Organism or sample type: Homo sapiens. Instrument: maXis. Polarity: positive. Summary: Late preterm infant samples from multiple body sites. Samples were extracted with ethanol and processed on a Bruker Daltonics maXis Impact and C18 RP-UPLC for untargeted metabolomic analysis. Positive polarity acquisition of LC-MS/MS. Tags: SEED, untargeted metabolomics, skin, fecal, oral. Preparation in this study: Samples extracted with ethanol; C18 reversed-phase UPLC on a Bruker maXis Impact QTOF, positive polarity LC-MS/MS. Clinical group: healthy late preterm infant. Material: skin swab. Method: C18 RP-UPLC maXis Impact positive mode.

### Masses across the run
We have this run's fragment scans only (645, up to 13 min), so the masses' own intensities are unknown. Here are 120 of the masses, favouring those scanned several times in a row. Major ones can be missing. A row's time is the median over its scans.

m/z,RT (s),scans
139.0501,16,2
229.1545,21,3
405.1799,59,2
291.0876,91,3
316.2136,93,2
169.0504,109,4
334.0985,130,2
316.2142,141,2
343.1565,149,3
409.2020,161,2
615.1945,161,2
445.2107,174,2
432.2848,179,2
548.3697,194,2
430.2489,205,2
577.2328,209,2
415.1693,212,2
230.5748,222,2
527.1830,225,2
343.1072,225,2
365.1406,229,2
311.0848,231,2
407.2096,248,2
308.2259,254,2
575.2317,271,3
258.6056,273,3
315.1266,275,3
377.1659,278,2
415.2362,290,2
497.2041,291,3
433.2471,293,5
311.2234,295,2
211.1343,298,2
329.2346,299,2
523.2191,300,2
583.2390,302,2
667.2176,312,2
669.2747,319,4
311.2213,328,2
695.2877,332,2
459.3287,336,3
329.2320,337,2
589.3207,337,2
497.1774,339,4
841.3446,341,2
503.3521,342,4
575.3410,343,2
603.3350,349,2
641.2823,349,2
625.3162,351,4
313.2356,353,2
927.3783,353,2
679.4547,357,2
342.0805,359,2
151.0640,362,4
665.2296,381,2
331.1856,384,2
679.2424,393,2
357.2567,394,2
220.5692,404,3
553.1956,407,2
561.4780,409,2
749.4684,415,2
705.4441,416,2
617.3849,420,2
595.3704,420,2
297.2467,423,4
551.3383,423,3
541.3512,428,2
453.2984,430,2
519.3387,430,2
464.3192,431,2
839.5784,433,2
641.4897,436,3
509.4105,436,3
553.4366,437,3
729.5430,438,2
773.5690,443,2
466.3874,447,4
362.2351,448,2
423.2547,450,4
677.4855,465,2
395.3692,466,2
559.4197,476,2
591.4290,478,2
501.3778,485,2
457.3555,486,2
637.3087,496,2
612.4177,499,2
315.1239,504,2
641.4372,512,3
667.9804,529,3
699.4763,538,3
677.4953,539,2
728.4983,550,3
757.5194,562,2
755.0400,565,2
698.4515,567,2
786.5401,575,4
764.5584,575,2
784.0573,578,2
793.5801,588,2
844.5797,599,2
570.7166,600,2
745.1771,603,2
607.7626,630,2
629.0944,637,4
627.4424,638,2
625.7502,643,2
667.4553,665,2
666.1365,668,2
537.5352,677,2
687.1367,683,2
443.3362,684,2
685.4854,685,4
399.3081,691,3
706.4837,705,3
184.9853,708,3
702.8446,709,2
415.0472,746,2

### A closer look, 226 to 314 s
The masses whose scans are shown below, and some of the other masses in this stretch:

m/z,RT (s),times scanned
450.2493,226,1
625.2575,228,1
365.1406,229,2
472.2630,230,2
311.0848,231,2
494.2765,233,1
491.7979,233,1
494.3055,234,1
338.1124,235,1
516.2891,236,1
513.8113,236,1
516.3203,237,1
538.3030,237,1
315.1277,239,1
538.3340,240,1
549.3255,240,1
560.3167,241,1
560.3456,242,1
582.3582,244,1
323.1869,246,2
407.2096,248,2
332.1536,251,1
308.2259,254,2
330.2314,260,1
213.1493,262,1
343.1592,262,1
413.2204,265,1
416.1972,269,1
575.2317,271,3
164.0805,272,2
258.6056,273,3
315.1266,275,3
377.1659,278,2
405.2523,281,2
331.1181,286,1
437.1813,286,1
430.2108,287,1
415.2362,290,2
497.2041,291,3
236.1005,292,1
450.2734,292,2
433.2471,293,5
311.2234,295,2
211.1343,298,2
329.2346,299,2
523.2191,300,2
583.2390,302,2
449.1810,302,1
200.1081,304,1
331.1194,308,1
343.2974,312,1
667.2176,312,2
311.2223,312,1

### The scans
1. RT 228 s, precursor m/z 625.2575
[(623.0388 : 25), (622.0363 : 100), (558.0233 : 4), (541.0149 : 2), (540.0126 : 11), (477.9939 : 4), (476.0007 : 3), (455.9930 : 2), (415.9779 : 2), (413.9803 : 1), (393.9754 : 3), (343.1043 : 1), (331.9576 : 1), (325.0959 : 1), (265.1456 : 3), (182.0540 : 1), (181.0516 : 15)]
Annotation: Best ion formula, uncertain: C30H41O14+. A better scan would help confirm this. Much of the strong signal is not assigned to this ion.

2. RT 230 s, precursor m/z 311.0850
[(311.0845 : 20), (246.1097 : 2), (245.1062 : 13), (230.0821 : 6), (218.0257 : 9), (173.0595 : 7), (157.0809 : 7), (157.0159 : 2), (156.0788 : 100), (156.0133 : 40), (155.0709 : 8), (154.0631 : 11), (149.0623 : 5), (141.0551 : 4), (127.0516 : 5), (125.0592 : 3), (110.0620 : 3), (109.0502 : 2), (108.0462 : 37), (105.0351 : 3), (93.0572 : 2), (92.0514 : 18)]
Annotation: [M+H]+ of C12H14N4O4S; best candidate, uncertain: Sulfadimethoxine, COc1cc(NS(=O)(=O)c2ccc(N)cc2)nc(OC)n1. A better scan would help confirm this. (p = 0.57).
Annotated peaks: 127.0516: C5H7N2O2+ | 141.0551: C7H9O3+ | 155.0709: C8H11O3+ | 156.0133: C6H6NO2S+ | 245.1062: C12H13N4O2+ | 311.0845: C12H15N4O4S+ precursor
Chance of each structure for C12H14N4O4S [M+H]+: Sulfadimethoxine, COc1cc(NS(=O)(=O)c2ccc(N)cc2)nc(OC)n1: 57% | sulphamoprine, COc1cc(OC)nc(NS(=O)(=O)c2ccc(N)cc2)n1: 7% | Sulfadoxine, COc1ncnc(NS(=O)(=O)c2ccc(N)cc2)c1OC: 4% | none of these: 32%

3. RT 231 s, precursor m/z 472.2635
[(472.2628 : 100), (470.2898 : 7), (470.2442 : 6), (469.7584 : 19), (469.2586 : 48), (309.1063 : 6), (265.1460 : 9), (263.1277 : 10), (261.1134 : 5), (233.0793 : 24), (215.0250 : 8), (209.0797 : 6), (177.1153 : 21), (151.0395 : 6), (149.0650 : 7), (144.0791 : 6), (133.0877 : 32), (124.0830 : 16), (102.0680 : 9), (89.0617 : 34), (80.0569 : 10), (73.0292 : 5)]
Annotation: Fragments with one fitting formula: 89.0617 C4H9O2+, 73.0292 C3H5O2+.

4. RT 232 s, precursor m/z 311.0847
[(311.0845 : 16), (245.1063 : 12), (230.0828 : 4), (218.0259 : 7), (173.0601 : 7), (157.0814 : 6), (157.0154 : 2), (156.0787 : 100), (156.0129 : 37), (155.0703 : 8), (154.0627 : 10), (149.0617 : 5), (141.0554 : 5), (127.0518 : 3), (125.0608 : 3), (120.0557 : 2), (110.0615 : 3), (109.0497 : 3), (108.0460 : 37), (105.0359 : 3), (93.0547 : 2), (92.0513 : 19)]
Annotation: [M+H]+ of C12H14N4O4S; a weak lead is Sulfadimethoxine, COc1cc(NS(=O)(=O)c2ccc(N)cc2)nc(OC)n1 or something close to it. A better scan would help confirm this. (p = 0.53).
Annotated peaks: 108.0460: C6H6NO+ | 141.0554: C7H9O3+ | 155.0703: C8H11O3+ | 156.0129: C6H6NO2S+ | 245.1063: C12H13N4O2+ | 311.0845: C12H15N4O4S+ precursor
Chance of each structure for C12H14N4O4S [M+H]+: Sulfadimethoxine, COc1cc(NS(=O)(=O)c2ccc(N)cc2)nc(OC)n1: 20% | Sulfadoxine, COc1ncnc(NS(=O)(=O)c2ccc(N)cc2)c1OC: 6% | none of these: 74%

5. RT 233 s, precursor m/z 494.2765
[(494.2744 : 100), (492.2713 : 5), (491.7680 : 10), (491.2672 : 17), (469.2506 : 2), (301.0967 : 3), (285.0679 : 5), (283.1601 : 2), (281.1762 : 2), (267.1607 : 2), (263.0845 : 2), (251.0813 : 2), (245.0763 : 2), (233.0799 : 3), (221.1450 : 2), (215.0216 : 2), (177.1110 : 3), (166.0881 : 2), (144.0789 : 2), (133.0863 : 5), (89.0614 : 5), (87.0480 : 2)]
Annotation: Best ion formula, uncertain: C24H41NNaO8+. Another ion of the same compound would help confirm this.

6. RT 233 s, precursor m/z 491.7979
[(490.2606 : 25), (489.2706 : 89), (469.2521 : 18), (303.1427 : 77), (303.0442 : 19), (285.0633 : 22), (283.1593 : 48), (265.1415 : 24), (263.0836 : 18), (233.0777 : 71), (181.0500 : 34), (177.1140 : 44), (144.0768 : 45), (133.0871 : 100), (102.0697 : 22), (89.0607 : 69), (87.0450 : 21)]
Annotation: Fragments with one fitting formula: 89.0607 C4H9O2+, 87.0450 C4H7O2+.

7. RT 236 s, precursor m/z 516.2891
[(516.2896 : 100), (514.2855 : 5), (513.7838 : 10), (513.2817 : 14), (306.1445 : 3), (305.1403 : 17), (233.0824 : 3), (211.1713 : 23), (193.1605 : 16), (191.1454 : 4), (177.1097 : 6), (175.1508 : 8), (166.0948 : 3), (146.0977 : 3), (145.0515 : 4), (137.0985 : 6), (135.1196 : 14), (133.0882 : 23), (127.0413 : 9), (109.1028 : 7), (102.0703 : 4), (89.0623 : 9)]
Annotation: Fragments with one fitting formula: 109.1028 C8H13+.

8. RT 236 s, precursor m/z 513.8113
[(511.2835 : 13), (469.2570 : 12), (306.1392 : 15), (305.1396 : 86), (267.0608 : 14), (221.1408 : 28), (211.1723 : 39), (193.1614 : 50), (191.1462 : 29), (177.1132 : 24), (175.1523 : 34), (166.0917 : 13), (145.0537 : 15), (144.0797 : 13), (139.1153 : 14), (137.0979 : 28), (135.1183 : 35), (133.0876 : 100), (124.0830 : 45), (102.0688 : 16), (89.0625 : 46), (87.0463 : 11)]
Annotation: Fragments with one fitting formula: 135.1183 C10H15+.

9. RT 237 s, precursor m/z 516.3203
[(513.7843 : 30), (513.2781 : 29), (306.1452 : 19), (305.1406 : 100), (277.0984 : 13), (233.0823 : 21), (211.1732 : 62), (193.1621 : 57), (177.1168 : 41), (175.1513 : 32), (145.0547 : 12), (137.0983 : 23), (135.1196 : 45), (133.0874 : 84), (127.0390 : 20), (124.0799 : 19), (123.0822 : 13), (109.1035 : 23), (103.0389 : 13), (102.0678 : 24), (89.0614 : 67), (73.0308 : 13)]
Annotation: Best ion formula, uncertain: C26H46NO9+. A better scan would help confirm this.

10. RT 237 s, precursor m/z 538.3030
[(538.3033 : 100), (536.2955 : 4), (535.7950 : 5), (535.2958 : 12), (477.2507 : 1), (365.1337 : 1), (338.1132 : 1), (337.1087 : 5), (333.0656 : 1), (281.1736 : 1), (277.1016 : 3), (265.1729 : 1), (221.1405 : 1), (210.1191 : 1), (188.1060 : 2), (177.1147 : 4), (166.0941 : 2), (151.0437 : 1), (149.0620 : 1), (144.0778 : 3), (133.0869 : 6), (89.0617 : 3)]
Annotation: Best ion formula, uncertain: C26H45NNaO9+. Another ion of the same compound would help confirm this.

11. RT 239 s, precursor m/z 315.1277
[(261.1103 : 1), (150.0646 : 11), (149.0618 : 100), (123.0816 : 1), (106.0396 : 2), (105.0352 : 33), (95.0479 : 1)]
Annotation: Likely Diethylene glycol dibenzoate, O=C(OCCOCCOC(=O)c1ccccc1)c1ccccc1 or a close isomer (C18H18O5, [M+H]+). (p = 0.89).
Annotated peaks: 105.0352: C7H5O+ | 149.0618: C9H9O2+
Chance of each structure for C18H18O5 [M+H]+: Diethylene glycol dibenzoate, O=C(OCCOCCOC(=O)c1ccccc1)c1ccccc1: 48% | none of these: 52%

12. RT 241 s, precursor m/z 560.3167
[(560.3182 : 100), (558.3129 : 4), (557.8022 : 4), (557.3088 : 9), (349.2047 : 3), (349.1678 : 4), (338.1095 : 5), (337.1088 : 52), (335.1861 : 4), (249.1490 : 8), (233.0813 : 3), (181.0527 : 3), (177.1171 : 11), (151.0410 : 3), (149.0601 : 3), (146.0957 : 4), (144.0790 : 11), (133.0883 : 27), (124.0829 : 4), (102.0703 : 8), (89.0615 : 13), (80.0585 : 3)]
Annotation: Best ion formula, uncertain: C26H46N3O10+. Another ion of the same compound would help confirm this. (p = 0.50).
Annotated peaks: 89.0615: C4H9O2+ | 146.0957: C10H12N+ | 149.0601: C9H9O2+ | 151.0410: C8H7O3+ | 233.0813: C13H13O4+ | 249.1490: C15H21O3+ | 335.1861: C19H27O5+

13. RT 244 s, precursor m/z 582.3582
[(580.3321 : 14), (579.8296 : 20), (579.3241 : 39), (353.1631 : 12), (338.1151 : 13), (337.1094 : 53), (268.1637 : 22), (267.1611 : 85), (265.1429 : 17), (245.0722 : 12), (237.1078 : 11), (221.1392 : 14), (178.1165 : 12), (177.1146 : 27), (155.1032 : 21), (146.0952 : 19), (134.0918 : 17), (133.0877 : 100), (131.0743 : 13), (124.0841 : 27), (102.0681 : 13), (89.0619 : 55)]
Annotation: Best ion formula, uncertain: C38H48NO4+. Another ion of the same compound would help confirm this. (p = 0.64).
Annotated peaks: 146.0952: C10H12N+ | 265.1429: C15H21O4+ | 267.1611: C15H23O4+

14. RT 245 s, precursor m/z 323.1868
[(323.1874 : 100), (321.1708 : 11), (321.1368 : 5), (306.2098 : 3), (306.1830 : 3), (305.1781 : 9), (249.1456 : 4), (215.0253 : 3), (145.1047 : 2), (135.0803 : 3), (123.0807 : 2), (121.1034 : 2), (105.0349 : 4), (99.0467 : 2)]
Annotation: The ion is C16H28NaO5+. A better scan would help confirm this.

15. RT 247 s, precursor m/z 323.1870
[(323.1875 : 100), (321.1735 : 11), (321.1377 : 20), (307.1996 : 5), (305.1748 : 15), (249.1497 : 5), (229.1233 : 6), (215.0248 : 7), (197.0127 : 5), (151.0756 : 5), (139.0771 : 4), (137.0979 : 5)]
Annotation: Best ion formula, uncertain: C18H27O5+. A better scan would help confirm this.

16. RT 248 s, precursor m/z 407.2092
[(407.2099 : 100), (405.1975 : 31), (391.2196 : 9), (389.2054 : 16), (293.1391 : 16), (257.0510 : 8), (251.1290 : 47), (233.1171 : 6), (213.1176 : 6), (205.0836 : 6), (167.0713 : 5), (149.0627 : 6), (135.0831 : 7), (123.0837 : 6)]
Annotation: Best ion formula, uncertain: C22H31O7+. A better scan would help confirm this.

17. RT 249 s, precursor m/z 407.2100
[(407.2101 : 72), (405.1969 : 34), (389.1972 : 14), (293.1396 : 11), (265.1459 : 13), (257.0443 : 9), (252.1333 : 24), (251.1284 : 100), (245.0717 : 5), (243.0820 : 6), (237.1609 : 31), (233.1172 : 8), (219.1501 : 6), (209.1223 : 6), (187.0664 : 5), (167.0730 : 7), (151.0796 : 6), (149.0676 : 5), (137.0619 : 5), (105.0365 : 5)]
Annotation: Best ion formula, uncertain: C22H31O7+. A better scan would help confirm this. (p = 0.82).
Annotated peaks: 233.1172: C14H17O3+ | 251.1284: C14H19O4+ | 265.1459: C15H21O4+ | 293.1396: C16H21O5+ | 389.1972: C22H29O6+ | 407.2101: C22H31O7+ precursor

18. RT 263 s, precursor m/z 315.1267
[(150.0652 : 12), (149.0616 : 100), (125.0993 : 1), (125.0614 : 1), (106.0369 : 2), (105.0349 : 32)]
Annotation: Likely Diethylene glycol dibenzoate, O=C(OCCOCCOC(=O)c1ccccc1)c1ccccc1 or a close isomer (C18H18O5, [M+H]+). (p = 0.89).
Annotated peaks: 105.0349: C7H5O+ | 149.0616: C9H9O2+
Chance of each structure for C18H18O5 [M+H]+: Diethylene glycol dibenzoate, O=C(OCCOCCOC(=O)c1ccccc1)c1ccccc1: 48% | none of these: 52%

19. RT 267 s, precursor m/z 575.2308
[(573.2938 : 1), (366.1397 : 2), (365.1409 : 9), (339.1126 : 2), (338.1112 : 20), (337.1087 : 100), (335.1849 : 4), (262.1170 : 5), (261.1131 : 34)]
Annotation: Ion C31H36NaO9+, likely [M+Na]+ of C31H36O9; structure open. A better scan would help confirm this. (p = 0.71)

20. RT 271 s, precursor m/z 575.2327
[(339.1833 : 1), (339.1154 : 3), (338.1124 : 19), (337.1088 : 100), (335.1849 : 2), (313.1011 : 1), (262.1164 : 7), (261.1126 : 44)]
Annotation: Best ion formula, uncertain: C31H36NaO9+. (p = 0.60)

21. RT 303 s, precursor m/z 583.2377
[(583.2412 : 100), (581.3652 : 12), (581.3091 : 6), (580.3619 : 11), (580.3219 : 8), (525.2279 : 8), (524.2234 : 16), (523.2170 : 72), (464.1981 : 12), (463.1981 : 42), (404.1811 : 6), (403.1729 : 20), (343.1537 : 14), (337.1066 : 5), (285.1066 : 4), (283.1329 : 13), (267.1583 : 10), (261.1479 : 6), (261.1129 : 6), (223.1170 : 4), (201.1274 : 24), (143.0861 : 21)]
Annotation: Best ion formula, uncertain: C26H40NaO13+. (p = 0.58).
Annotated peaks: 143.0861: C11H11+ | 223.1170: C9H19O6+ | 343.1537: C18H24NaO5+ | 403.1729: C20H28NaO7+ | 523.2170: C24H36NaO11+ | 583.2412: C26H40NaO13+ precursor

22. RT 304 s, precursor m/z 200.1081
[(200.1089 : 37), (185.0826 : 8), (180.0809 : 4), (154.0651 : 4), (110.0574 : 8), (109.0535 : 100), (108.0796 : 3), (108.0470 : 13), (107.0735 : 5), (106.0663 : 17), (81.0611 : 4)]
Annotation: [M+H]+ of C13H13NO; a weak lead is 3-(4-methylanilino)phenol, Cc1ccc(Nc2cccc(O)c2)cc1 or something close to it. (p = 0.51). Likely class: Benzene and substituted derivatives.
Annotated peaks: 106.0663: C7H8N+ | 200.1089: C13H14NO+ precursor

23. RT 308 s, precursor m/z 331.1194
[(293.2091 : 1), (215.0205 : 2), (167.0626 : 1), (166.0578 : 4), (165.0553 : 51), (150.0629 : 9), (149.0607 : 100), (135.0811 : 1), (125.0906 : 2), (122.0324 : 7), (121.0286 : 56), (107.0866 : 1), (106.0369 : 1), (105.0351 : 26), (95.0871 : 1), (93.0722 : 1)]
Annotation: Ion C18H19O6+, likely [M+H]+ of C18H18O6; structure open. (p = 0.91). Likely class: Benzene and substituted derivatives. A better scan would help confirm this.
Annotated peaks: 105.0351: C7H5O+ | 121.0286: C7H5O2+ | 149.0607: C9H9O2+ | 165.0553: C9H9O3+
Chance of each structure for C18H18O6 [M+H]+: O=C(OCCOCCOC(=O)c1ccc(O)cc1)c1ccccc1 (in silico): 15% | O=C(OCCOCCOC(=O)c1ccccc1O)c1ccccc1 (in silico): 6% | none of these: 79%

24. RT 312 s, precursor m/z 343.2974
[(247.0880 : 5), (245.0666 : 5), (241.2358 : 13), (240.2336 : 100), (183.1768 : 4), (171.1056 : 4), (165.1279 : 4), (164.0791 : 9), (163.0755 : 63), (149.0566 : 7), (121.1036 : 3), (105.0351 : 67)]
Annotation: The ion is C19H39N2O3+. (p = 0.97). Likely class: Carboxylic acids and derivatives. A better scan would help confirm this.
Annotated peaks: 105.0351: C7H5O+ | 163.0755: C10H11O2+ | 240.2336: C15H30NO+

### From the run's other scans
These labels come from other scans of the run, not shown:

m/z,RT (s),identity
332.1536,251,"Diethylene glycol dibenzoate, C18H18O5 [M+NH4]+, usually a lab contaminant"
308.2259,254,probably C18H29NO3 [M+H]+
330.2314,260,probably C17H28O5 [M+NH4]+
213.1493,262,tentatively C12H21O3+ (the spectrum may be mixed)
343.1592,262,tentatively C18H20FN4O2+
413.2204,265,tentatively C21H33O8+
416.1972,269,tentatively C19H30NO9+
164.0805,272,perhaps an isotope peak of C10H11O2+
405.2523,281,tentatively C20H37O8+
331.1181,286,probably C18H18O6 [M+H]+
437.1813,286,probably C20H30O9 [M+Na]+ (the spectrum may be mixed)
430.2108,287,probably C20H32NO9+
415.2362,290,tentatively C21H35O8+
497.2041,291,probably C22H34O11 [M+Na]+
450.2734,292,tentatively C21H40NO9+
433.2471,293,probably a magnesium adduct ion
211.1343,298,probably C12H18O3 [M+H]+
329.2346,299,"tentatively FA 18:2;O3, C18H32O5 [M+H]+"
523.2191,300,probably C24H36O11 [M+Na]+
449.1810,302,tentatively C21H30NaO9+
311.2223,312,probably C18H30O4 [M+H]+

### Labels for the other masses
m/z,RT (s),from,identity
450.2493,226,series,"probably an ethoxylated polymer, one of a series 44.026 Da apart in neutral mass"
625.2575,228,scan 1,tentatively C30H41O14+ (the spectrum may be mixed)
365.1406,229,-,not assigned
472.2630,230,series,"probably an ethoxylated polymer, one of a series 44.026 Da apart in neutral mass"
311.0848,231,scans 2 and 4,"tentatively Sulfadimethoxine, C12H14N4O4S [M+H]+, often an added standard"
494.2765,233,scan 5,"tentatively C24H41NNaO8+, in a PEG-type series, so probably a contaminant"
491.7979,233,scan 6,not assigned
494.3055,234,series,"probably an ethoxylated polymer, one of a series 44.026 Da apart in neutral mass"
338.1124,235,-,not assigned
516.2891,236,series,"probably an ethoxylated polymer, one of a series 44.026 Da apart in neutral mass"
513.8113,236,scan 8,not assigned
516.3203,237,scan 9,"tentatively C26H46NO9+, in a PEG-type series, so probably a contaminant"
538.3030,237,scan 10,"tentatively C26H45NNaO9+, in a PEG-type series, so probably a contaminant"
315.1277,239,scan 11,"likely Diethylene glycol dibenzoate or an isomer, C18H18O5 [M+H]+, usually a lab contaminant"
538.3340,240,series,"probably an ethoxylated polymer, one of a series 44.026 Da apart in neutral mass"
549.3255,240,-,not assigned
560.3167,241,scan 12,tentatively C26H46N3O10+
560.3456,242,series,"probably an ethoxylated polymer, one of a series 44.026 Da apart in neutral mass"
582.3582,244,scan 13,"tentatively C38H48NO4+, in a PEG-type series, so probably a contaminant"
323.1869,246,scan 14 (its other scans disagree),probably C16H28NaO5+
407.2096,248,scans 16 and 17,tentatively C22H31O7+
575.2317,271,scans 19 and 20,probably C31H36O9 [M+Na]+
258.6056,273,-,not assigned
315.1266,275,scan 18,"likely Diethylene glycol dibenzoate or an isomer, C18H18O5 [M+H]+, usually a lab contaminant"
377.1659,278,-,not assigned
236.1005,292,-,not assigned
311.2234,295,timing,probably [M+H-H2O]+ of the molecule that gives 329.2346 (tentatively FA 18:2;O3)
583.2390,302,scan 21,tentatively C26H40NaO13+
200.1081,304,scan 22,"tentatively 3-(4-methylanilino)phenol or an isomer, C13H13NO [M+H]+"
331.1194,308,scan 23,probably C18H18O6 [M+H]+
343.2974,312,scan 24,probably C19H39N2O3+
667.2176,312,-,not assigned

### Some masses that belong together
- At 299 s, 2 masses probably come from one molecule, tentatively FA 18:2;O3 (C18H32O5): 329.2346 [M+H]+ and 311.2234 [M+H-H2O]+.